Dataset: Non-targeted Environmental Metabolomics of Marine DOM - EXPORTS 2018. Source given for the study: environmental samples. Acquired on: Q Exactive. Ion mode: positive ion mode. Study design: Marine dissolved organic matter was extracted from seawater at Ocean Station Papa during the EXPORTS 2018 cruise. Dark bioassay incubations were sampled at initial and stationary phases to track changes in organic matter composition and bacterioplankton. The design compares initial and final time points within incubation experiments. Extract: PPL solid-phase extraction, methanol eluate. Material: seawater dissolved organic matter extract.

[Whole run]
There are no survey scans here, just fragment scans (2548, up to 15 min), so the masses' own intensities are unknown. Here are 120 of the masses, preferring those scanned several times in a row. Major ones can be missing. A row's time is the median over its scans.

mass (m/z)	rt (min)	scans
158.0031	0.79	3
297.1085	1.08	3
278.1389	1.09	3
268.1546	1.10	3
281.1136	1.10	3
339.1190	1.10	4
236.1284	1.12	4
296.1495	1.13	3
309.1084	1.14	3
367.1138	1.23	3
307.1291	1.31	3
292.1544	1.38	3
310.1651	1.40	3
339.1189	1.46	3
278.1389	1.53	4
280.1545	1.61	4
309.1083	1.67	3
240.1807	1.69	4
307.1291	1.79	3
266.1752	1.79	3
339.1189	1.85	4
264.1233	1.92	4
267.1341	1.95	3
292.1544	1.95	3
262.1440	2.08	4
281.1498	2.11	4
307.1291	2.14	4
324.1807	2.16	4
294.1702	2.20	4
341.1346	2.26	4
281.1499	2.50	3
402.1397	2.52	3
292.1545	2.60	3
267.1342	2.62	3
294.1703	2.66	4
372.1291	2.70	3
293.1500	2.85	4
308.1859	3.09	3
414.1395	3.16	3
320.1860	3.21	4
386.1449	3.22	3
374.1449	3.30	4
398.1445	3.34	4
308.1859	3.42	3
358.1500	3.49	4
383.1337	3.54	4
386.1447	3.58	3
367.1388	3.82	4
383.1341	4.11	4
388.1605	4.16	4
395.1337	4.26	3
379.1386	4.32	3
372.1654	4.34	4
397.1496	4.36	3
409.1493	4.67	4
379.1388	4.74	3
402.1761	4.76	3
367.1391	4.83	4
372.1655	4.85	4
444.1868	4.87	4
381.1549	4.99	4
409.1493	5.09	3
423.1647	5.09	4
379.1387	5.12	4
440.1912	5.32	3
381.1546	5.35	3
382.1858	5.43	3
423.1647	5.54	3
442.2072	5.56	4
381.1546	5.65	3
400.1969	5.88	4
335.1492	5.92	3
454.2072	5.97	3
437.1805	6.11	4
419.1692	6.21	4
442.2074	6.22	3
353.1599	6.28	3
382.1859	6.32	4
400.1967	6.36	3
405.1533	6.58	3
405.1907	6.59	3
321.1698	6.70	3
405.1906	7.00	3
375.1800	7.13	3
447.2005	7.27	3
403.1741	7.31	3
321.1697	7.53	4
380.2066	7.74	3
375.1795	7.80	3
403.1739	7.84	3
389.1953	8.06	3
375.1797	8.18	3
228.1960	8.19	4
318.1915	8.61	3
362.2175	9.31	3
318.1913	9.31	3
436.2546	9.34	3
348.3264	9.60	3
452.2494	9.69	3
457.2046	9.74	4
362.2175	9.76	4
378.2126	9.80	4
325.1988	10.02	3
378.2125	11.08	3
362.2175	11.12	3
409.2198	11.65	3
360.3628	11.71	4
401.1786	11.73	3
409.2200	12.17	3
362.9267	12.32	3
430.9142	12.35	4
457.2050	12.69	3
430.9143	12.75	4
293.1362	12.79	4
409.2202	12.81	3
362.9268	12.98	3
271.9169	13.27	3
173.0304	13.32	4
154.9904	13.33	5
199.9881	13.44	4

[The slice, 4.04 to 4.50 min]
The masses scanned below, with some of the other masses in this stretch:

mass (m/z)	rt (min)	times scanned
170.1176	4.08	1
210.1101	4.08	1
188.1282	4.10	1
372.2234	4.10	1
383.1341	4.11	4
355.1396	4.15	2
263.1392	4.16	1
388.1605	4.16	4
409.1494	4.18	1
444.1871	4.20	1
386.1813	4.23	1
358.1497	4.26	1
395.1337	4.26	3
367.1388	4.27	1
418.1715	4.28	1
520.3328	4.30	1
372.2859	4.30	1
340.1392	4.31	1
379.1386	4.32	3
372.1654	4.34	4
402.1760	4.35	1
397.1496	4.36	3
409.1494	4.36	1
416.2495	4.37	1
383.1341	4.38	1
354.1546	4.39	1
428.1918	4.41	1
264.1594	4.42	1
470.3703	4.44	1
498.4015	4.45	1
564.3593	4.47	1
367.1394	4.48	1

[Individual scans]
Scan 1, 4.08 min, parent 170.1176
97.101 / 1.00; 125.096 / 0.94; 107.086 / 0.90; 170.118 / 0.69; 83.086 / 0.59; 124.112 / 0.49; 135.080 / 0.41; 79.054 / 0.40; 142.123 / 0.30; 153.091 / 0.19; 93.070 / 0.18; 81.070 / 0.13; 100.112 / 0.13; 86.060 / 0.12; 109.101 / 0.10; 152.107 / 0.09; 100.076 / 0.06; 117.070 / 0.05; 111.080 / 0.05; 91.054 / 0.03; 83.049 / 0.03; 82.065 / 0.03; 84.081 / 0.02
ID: The ion is C9H16NO2+. (p = 1.00).
Annotated peaks:
- m/z 170.118 precursor
- m/z 153.091 C9H13O2+ (loss of NH3)
- m/z 152.107 C9H14NO+ (loss of H2O)
- m/z 142.123 C8H16NO+ (loss of CO)
- m/z 135.080 C9H11O+ (loss of H2O + NH3)
- m/z 125.096 C8H13O+ (loss of CH3NO)
- m/z 124.112 C8H14N+ (loss of CH2O2)
- m/z 117.070 C9H9+ (loss of 2 H2O + NH3)
- m/z 111.080 C7H11O+ (loss of C2H5NO)
- m/z 109.101 C8H13+ (loss of CH3NO2)
- m/z 107.086 C8H11+ (loss of CH5NO2)
- m/z 100.112 C6H14N+ (loss of C3H2O2)
- m/z 100.076 C5H10NO+ (loss of C4H6O)
- m/z 97.101 C7H13+ (loss of C2H3NO2)
- m/z 93.070 C7H9+ (loss of C2H7NO2)
- m/z 86.060 C4H8NO+ (loss of C5H8O)
- m/z 83.086 C6H11+ (loss of C3H5NO2)
- m/z 81.070 C6H9+ (loss of C3H7NO2)
- m/z 79.054 C6H7+ (loss of C3H9NO2)

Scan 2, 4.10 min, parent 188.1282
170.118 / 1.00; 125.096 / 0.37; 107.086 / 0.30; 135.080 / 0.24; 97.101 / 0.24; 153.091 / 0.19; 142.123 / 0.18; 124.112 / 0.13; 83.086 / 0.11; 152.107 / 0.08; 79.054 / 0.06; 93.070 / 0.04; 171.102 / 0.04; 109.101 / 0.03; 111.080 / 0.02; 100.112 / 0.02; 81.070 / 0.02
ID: Tentatively 9-amino-9-oxononanoic acid, NC(=O)CCCCCCCC(=O)O (C9H17NO3, [M+H]+). (p = 0.53). Class: Fatty Acyls.
Chance of each structure for C9H17NO3 [M+H]+:
- 9-amino-9-oxononanoic acid, NC(=O)CCCCCCCC(=O)O (0.53)
- 8-amino-7-oxononanoic acid, CC(N)C(=O)CCCCCC(=O)O (0.07)
- 8-amino-2-methyl-8-oxooctanoic acid, CC(CCCCCC(N)=O)C(=O)O (0.05)
- other (0.35)
Annotated peaks:
- m/z 170.118 C9H16NO2+ (loss of H2O)
- m/z 153.091 C9H13O2+ (loss of H2O + NH3)
- m/z 152.107 C9H14NO+ (loss of 2 H2O)
- m/z 142.123 C8H16NO+ (loss of CH2O2)
- m/z 135.080 C9H11O+ (loss of 2 H2O + NH3)
- m/z 125.096 C8H13O+ (loss of CH5NO2)
- m/z 124.112 C8H14N+ (loss of CH2O2 + H2O)
- m/z 107.086 C8H11+
- m/z 97.101 C7H13+ (loss of C2H5NO3)
- m/z 93.070 C7H9+
- m/z 83.086 C6H11+
- m/z 79.054 C6H7+

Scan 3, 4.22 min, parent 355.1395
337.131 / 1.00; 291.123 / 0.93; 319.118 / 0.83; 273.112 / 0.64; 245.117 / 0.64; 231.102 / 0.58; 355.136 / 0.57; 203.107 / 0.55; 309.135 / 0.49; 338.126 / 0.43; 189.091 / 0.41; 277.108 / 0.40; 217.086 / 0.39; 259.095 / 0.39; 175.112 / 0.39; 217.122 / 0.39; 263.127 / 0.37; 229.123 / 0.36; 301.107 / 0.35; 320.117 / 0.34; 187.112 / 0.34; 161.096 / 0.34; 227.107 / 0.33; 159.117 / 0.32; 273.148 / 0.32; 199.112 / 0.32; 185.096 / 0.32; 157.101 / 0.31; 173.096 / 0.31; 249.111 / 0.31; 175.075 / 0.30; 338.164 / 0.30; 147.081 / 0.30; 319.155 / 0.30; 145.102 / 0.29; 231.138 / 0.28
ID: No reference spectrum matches. No confident formula. Precursor loses 2 H2O to 319.118, 3 H2O to 301.107, CH2O2 + H2O to 291.123, C6H12O6 to 175.075. By mass alone: 159.117 C12H15+, 157.101 C12H13+, 145.102 C11H13+.

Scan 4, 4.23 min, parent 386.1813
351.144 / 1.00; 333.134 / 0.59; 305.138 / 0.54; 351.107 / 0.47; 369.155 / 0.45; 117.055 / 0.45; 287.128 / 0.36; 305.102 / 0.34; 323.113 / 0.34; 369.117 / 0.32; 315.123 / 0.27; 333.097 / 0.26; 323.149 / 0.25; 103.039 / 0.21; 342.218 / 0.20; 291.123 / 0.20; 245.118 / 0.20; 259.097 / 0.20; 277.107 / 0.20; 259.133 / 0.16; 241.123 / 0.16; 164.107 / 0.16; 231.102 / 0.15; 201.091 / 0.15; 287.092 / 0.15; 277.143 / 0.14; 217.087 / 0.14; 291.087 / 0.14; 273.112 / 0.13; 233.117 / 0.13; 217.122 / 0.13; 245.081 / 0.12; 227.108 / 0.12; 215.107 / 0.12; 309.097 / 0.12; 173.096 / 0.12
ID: Ion C18H28NO8+, likely [M+NH4]+ of C18H24O8; structure open. (p = 0.97).
Annotated peaks:
- m/z 369.155 C18H25O8+ (loss of NH3)
- m/z 351.144 C18H23O7+ (loss of H2O + NH3)
- m/z 333.134 C18H21O6+ (loss of 2 H2O + NH3)
- m/z 323.149 C17H23O6+ (loss of CH5NO2)
- m/z 323.113 C16H19O7+
- m/z 315.123 C18H19O5+
- m/z 309.097 C15H17O7+
- m/z 305.138 C17H21O5+
- m/z 305.102 C16H17O6+
- m/z 291.123 C16H19O5+
- m/z 291.087 C15H15O6+
- m/z 287.128 C17H19O4+
- m/z 287.092 C16H15O5+
- m/z 277.143 C16H21O4+
- m/z 277.107 C15H17O5+
- m/z 273.112 C16H17O4+
- m/z 259.133 C16H19O3+
- m/z 259.097 C15H15O4+
- m/z 245.118 C15H17O3+
- m/z 241.123 C16H17O2+
- m/z 233.117 C14H17O3+
- m/z 227.108 C15H15O2+
- m/z 217.122 C14H17O2+
- m/z 201.091 C13H13O2+
- m/z 173.096 C12H13O+
- m/z 164.107 C10H14NO+
- m/z 117.055 C5H9O3+
- m/z 103.039 C4H7O3+

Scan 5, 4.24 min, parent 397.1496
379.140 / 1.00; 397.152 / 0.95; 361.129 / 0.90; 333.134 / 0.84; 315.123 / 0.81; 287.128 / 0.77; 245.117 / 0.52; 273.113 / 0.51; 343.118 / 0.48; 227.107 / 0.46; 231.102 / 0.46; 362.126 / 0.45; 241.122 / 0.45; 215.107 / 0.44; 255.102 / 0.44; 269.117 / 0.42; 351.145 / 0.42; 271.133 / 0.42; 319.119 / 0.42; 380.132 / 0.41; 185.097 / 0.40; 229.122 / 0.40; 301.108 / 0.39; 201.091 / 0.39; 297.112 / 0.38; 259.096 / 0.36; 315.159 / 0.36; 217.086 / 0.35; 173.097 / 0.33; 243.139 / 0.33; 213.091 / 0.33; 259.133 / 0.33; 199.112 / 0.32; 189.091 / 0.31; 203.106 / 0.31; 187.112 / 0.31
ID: The ion is C19H25O9+. (p = 1.00).
Annotated peaks:
- m/z 397.152 precursor
- m/z 379.140 C19H23O8+ (loss of H2O)
- m/z 361.129 C19H21O7+ (loss of 2 H2O)
- m/z 343.118 C19H19O6+ (loss of 3 H2O)
- m/z 333.134 C18H21O6+ (loss of CH2O2 + H2O)
- m/z 319.119 C17H19O6+ (loss of C2H6O3)
- m/z 315.123 C18H19O5+
- m/z 301.108 C17H17O5+
- m/z 297.112 C18H17O4+
- m/z 287.128 C17H19O4+
- m/z 273.113 C16H17O4+
- m/z 271.133 C17H19O3+
- m/z 269.117 C17H17O3+
- m/z 259.133 C16H19O3+
- m/z 259.096 C15H15O4+
- m/z 255.102 C16H15O3+
- m/z 245.117 C15H17O3+
- m/z 243.139 C16H19O2+
- m/z 241.122 C16H17O2+
- m/z 231.102 C14H15O3+
- m/z 229.122 C15H17O2+
- m/z 227.107 C15H15O2+
- m/z 217.086 C13H13O3+
- m/z 215.107 C14H15O2+
- m/z 213.091 C14H13O2+
- m/z 203.106 C13H15O2+
- m/z 201.091 C13H13O2+
- m/z 199.112 C14H15O+
- m/z 189.091 C12H13O2+
- m/z 187.112 C13H15O+
- m/z 185.097 C13H13O+
- m/z 173.097 C12H13O+

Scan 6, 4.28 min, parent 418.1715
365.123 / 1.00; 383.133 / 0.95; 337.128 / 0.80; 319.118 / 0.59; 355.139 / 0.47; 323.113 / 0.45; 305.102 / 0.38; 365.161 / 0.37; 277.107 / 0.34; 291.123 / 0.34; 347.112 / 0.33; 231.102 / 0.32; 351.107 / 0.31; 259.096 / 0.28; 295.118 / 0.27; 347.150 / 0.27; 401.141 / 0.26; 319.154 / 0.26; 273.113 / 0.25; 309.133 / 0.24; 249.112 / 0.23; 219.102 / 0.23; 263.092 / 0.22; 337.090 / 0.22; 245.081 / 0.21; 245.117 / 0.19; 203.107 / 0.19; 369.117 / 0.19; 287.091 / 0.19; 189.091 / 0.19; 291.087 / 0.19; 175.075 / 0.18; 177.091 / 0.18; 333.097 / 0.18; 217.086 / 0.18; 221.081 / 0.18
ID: Ion C18H28NO10+, likely [M+NH4]+ of C18H24O10; structure open. (p = 0.95).
Annotated peaks:
- m/z 383.133 C18H23O9+ (loss of H2O + NH3)
- m/z 365.123 C18H21O8+ (loss of 2 H2O + NH3)
- m/z 355.139 C17H23O8+ (loss of CH5NO2)
- m/z 351.107 C17H19O8+
- m/z 347.112 C18H19O7+
- m/z 337.128 C17H21O7+
- m/z 333.097 C17H17O7+
- m/z 323.113 C16H19O7+
- m/z 319.118 C17H19O6+
- m/z 309.133 C16H21O6+
- m/z 305.102 C16H17O6+
- m/z 295.118 C15H19O6+
- m/z 291.123 C16H19O5+
- m/z 291.087 C15H15O6+
- m/z 287.091 C16H15O5+
- m/z 277.107 C15H17O5+
- m/z 273.113 C16H17O4+
- m/z 259.096 C15H15O4+
- m/z 249.112 C14H17O4+
- m/z 245.117 C15H17O3+
- m/z 221.081 C12H13O4+
- m/z 219.102 C13H15O3+
- m/z 217.086 C13H13O3+
- m/z 203.107 C13H15O2+
- m/z 189.091 C12H13O2+
- m/z 177.091 C11H13O2+
- m/z 175.075 C11H11O2+

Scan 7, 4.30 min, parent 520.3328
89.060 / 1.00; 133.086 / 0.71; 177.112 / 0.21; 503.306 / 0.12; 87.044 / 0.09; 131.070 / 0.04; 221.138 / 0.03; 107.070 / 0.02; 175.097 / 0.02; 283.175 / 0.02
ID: C22H46O12, seen as [M+NH4]+. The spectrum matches undecaethylene glycol, OCCOCCOCCOCCOCCOCCOCCOCCOCCOCCOCCO (MSI level 2). Belongs to Organooxygen compounds.
Annotated peaks:
- m/z 503.306 C22H47O12+ (loss of NH3)
- m/z 221.138 C10H21O5+ (piece *CCOCCOCCOCCOCCO)
- m/z 177.112 C8H17O4+ (piece *CCOCCOCCOCCO)
- m/z 175.097 C8H15O4+
- m/z 133.086 C6H13O3+ (piece *CCOCCOCCO)
- m/z 131.070 C6H11O3+
- m/z 89.060 C4H9O2+ (piece *CCOCCO)
- m/z 87.044 C4H7O2+

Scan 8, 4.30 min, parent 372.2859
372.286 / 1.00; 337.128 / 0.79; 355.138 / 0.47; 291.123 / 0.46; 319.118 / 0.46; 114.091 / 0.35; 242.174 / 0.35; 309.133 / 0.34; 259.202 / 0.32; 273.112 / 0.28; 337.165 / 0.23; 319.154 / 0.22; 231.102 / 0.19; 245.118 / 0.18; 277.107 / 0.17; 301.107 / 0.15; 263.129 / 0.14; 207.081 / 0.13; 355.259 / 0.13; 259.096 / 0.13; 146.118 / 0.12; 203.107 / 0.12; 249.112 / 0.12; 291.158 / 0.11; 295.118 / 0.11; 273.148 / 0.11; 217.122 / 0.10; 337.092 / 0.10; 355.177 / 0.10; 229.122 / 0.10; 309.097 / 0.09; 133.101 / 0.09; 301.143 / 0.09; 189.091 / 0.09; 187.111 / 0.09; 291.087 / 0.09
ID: The ion is C19H38N3O4+. This scan alone may not settle the call. Some main peaks are unassigned, so the spectrum may be mixed.

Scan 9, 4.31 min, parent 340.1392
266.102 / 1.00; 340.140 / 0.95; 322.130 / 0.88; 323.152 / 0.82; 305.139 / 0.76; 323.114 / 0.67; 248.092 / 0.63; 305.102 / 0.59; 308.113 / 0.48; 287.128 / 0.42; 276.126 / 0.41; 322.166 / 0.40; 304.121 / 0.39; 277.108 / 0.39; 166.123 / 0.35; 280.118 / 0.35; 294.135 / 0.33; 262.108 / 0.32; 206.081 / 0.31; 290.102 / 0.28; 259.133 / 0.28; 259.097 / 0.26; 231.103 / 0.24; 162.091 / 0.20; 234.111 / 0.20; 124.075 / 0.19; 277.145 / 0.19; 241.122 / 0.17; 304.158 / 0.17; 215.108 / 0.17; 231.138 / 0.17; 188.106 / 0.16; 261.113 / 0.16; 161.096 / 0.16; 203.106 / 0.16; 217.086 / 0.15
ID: The ion is C16H22NO7+. (p = 1.00).
Annotated peaks:
- m/z 340.140 precursor
- m/z 323.114 C16H19O7+ (loss of NH3)
- m/z 322.130 C16H20NO6+ (loss of H2O)
- m/z 308.113 C15H18NO6+ (loss of CH4O)
- m/z 305.102 C16H17O6+ (loss of H2O + NH3)
- m/z 294.135 C15H20NO5+ (loss of CH2O2)
- m/z 290.102 C15H16NO5+
- m/z 280.118 C14H18NO5+ (loss of C2H4O2)
- m/z 277.108 C15H17O5+ (loss of CH5NO2)
- m/z 266.102 C13H16NO5+ (loss of C3H6O2)
- m/z 262.108 C14H16NO4+ (loss of C2H6O3)
- m/z 261.113 C15H17O4+ (loss of CH5NO3)
- m/z 259.097 C15H15O4+
- m/z 248.092 C13H14NO4+ (loss of C3H8O3)
- m/z 231.138 C15H19O2+
- m/z 231.103 C14H15O3+
- m/z 217.086 C13H13O3+
- m/z 215.108 C14H15O2+
- m/z 206.081 C11H12NO3+
- m/z 203.106 C13H15O2+
- m/z 166.123 C10H16NO+
- m/z 162.091 C10H12NO+
- m/z 161.096 C11H13O+
- m/z 124.075 C7H10NO+

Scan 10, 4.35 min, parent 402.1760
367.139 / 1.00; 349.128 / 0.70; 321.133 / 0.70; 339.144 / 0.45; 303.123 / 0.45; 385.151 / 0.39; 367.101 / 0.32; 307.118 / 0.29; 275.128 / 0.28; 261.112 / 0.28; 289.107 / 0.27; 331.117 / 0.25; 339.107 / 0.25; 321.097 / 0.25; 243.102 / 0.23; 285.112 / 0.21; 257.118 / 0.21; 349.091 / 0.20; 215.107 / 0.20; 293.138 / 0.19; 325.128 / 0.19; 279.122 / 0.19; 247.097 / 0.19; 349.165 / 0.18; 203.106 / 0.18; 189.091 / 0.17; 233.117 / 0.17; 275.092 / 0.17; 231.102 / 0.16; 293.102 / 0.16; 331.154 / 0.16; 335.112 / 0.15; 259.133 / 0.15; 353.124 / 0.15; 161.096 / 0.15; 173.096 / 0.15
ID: Ion C18H28NO9+, likely [M+NH4]+ of C18H24O9; structure open. (p = 0.99).
Annotated peaks:
- m/z 367.139 C18H23O8+ (loss of H2O + NH3)
- m/z 353.124 C17H21O8+
- m/z 349.128 C18H21O7+ (loss of 2 H2O + NH3)
- m/z 339.144 C17H23O7+ (loss of CH5NO2)
- m/z 339.107 C16H19O8+
- m/z 335.112 C17H19O7+
- m/z 331.117 C18H19O6+
- m/z 325.128 C16H21O7+ (loss of C2H7NO2)
- m/z 321.133 C17H21O6+
- m/z 321.097 C16H17O7+
- m/z 307.118 C16H19O6+
- m/z 303.123 C17H19O5+
- m/z 293.138 C16H21O5+
- m/z 293.102 C15H17O6+
- m/z 289.107 C16H17O5+
- m/z 285.112 C17H17O4+
- m/z 279.122 C15H19O5+
- m/z 275.128 C16H19O4+
- m/z 275.092 C15H15O5+
- m/z 261.112 C15H17O4+
- m/z 259.133 C16H19O3+
- m/z 257.118 C16H17O3+
- m/z 243.102 C15H15O3+
- m/z 233.117 C14H17O3+
- m/z 215.107 C14H15O2+
- m/z 203.106 C13H15O2+
- m/z 189.091 C12H13O2+
- m/z 173.096 C12H13O+
- m/z 161.096 C11H13O+

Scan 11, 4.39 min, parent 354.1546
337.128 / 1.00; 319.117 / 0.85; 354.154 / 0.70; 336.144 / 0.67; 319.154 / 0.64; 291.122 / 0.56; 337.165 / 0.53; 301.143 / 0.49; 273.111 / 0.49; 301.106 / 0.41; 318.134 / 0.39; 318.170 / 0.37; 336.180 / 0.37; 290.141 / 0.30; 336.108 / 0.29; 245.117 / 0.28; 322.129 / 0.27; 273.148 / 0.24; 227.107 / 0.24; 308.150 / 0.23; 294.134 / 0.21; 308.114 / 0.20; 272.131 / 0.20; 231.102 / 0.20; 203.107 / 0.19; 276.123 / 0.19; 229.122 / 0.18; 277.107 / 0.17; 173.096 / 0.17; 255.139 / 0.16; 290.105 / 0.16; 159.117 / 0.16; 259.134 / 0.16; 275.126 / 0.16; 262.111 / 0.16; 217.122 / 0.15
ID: The ion is C17H24NO7+.

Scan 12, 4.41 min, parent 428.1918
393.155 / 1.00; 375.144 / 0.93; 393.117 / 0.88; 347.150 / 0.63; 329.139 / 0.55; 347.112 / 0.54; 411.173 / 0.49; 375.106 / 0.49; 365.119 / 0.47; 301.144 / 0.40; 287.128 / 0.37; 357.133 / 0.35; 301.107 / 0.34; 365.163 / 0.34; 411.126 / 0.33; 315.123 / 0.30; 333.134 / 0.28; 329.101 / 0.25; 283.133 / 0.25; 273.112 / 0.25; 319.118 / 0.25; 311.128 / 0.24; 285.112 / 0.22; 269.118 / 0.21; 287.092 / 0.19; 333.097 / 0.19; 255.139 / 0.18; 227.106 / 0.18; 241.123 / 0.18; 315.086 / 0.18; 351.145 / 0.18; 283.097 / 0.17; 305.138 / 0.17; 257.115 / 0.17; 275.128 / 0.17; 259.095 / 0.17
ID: Ion C20H30NO9+, likely [M+NH4]+ of C20H26O9; structure open. (p = 0.97).
Annotated peaks:
- m/z 393.155 C20H25O8+ (loss of H2O + NH3)
- m/z 375.144 C20H23O7+ (loss of 2 H2O + NH3)
- m/z 357.133 C20H21O6+
- m/z 347.150 C19H23O6+
- m/z 347.112 C18H19O7+
- m/z 333.134 C18H21O6+
- m/z 333.097 C17H17O7+
- m/z 329.139 C19H21O5+
- m/z 329.101 C18H17O6+
- m/z 319.118 C17H19O6+
- m/z 315.123 C18H19O5+
- m/z 315.086 C17H15O6+
- m/z 311.128 C19H19O4+
- m/z 305.138 C17H21O5+
- m/z 301.144 C18H21O4+
- m/z 301.107 C17H17O5+
- m/z 287.128 C17H19O4+
- m/z 285.112 C17H17O4+
- m/z 283.133 C18H19O3+
- m/z 283.097 C17H15O4+
- m/z 275.128 C16H19O4+
- m/z 269.118 C17H17O3+
- m/z 255.139 C17H19O2+
- m/z 227.106 C15H15O2+

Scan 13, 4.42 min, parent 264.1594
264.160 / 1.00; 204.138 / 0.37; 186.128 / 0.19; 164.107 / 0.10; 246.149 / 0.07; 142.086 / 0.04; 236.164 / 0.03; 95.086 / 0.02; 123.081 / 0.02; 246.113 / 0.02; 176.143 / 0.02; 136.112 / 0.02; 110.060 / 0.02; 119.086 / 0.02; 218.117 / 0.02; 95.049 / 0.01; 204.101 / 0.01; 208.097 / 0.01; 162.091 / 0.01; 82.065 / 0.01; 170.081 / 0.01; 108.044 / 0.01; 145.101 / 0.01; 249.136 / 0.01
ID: The ion is C15H22NO3+. (p = 1.00).
Annotated peaks:
- m/z 264.160 precursor
- m/z 246.149 C15H20NO2+ (loss of H2O)
- m/z 236.164 C14H22NO2+ (loss of CO)
- m/z 218.117 C13H16NO2+ (loss of C2H6O)
- m/z 204.138 C13H18NO+ (loss of C2H4O2)
- m/z 186.128 C13H16N+ (loss of C2H6O3)
- m/z 176.143 C12H18N+ (loss of C3H4O3)
- m/z 164.107 C10H14NO+
- m/z 142.086 C7H12NO2+
- m/z 136.112 C9H14N+
- m/z 123.081 C8H11O+
- m/z 119.086 C9H11+
- m/z 110.060 C6H8NO+
- m/z 95.086 C7H11+

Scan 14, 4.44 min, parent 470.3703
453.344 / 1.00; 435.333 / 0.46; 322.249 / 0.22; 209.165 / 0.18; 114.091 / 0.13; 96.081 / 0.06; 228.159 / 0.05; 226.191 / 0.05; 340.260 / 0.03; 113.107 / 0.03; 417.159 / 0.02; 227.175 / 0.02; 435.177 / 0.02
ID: Tentatively O=C1CCCCCNC(=O)CCCCCNC(=O)CCCCCNC(=O)CCCCCN1 (C24H44N4O4, [M+NH4]+). (p = 0.63). Class: Lactams.
Chance of each structure for C24H44N4O4 [M+NH4]+:
- O=C1CCCCCNC(=O)CCCCCNC(=O)CCCCCNC(=O)CCCCCN1 (0.63)
- other (0.37)
Annotated peaks:
- m/z 453.344 C24H45N4O4+ (loss of NH3)
- m/z 435.333 C24H43N4O3+ (loss of H2O + NH3)
- m/z 322.249 C18H32N3O2+
- m/z 228.159 C12H22NO3+
- m/z 226.191 C12H24N3O+
- m/z 209.165 C12H21N2O+
- m/z 114.091 C6H12NO+
- m/z 96.081 C6H10N+

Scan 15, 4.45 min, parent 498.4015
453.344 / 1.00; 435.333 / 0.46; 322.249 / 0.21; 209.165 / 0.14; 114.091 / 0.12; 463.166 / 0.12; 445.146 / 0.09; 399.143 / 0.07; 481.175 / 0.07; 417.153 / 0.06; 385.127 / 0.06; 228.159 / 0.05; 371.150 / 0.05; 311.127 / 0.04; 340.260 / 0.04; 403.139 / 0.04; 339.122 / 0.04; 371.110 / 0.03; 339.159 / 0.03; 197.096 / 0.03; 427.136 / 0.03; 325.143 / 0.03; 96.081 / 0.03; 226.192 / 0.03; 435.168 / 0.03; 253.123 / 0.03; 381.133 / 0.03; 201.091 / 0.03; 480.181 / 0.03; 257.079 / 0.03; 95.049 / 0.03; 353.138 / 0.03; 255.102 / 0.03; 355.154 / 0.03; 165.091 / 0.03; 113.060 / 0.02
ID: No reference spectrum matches. No confident formula. Precursor loses C2H7N to 453.344. By mass alone: 114.091 C6H12NO+.

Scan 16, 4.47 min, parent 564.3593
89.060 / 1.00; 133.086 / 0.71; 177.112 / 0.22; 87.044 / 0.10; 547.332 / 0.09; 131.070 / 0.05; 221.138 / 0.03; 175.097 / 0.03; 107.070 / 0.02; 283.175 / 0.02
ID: [M+NH4]+, C24H50O13, OCCOCCOCCOCCOCCOCCOCCOCCOCCOCCOCCOCCO, dodecaethylene glycol [level 2]. Class: Organic oxygen compounds > Organooxygen compounds.
Annotated peaks:
- m/z 547.332 C24H51O13+ (loss of NH3)
- m/z 221.138 C10H21O5+ (piece *CCOCCOCCOCCOCCO)
- m/z 177.112 C8H17O4+ (piece *CCOCCOCCOCCO)
- m/z 175.097 C8H15O4+
- m/z 133.086 C6H13O3+ (piece *CCOCCOCCO)
- m/z 131.070 C6H11O3+
- m/z 89.060 C4H9O2+ (piece *CCOCCO)
- m/z 87.044 C4H7O2+

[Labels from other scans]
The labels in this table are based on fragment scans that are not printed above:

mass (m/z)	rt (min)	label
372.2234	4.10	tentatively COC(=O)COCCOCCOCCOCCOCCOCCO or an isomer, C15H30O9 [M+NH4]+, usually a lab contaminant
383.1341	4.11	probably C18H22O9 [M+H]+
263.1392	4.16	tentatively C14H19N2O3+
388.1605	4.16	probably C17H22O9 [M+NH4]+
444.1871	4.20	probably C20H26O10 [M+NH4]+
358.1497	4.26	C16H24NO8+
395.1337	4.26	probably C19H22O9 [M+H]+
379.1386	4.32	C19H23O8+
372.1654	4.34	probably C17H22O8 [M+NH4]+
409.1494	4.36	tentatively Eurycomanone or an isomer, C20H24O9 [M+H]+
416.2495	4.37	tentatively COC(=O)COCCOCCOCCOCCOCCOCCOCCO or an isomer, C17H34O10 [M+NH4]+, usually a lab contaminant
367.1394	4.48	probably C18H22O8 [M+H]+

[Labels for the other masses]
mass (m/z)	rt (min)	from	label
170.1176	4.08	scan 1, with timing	probably [M+H-H2O]+ of the molecule that gives 188.1282 (tentatively 9-amino-9-oxononanoic acid)
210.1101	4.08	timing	probably [M+Na]+ of the molecule that gives 188.1282 (tentatively 9-amino-9-oxononanoic acid)
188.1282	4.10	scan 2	tentatively 9-amino-9-oxononanoic acid, C9H17NO3 [M+H]+
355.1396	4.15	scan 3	unknown
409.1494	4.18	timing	probably [M+H-H2O]+ of the molecule that gives 444.1871 (C20H26O10)
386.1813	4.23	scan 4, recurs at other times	probably C18H24O8 [M+NH4]+ (perhaps background, or a peak's tail)
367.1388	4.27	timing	probably [M+H-H2O]+ of the molecule that gives 402.1760 (C18H24O9)
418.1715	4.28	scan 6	probably C18H24O10 [M+NH4]+
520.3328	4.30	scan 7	putatively undecaethylene glycol, C22H46O12 [M+NH4]+, usually a lab contaminant
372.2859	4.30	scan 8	probably C19H38N3O4+ (the spectrum may be mixed)
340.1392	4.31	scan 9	C16H22NO7+
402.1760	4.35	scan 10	probably C18H24O9 [M+NH4]+
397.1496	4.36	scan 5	C19H25O9+
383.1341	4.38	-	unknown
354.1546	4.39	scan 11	probably C17H24NO7+
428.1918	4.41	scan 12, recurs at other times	probably C20H26O9 [M+NH4]+ (perhaps background, or a peak's tail)
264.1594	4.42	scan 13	C15H22NO3+
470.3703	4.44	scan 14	tentatively O=C1CCCCCNC(=O)CCCCCNC(=O)CCCCCNC(=O)CCCCCN1, C24H44N4O4 [M+NH4]+, usually a lab contaminant
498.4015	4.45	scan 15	unknown
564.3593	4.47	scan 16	putatively dodecaethylene glycol, C24H50O13 [M+NH4]+, usually a lab contaminant

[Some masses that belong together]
- At 4.10 min, 3 masses probably come from one molecule, tentatively 9-amino-9-oxononanoic acid (C9H17NO3): 188.1282 [M+H]+, 210.1101 [M+Na]+ and 170.1176 [M+H-H2O]+.
- At 4.20 min, 2 masses probably come from one molecule, C20H26O10: 444.1871 [M+NH4]+ and 409.1494 [M+H-H2O]+.
- At 4.35 min, 2 masses probably come from one molecule, C18H24O9: 402.1760 [M+NH4]+ and 367.1388 [M+H-H2O]+.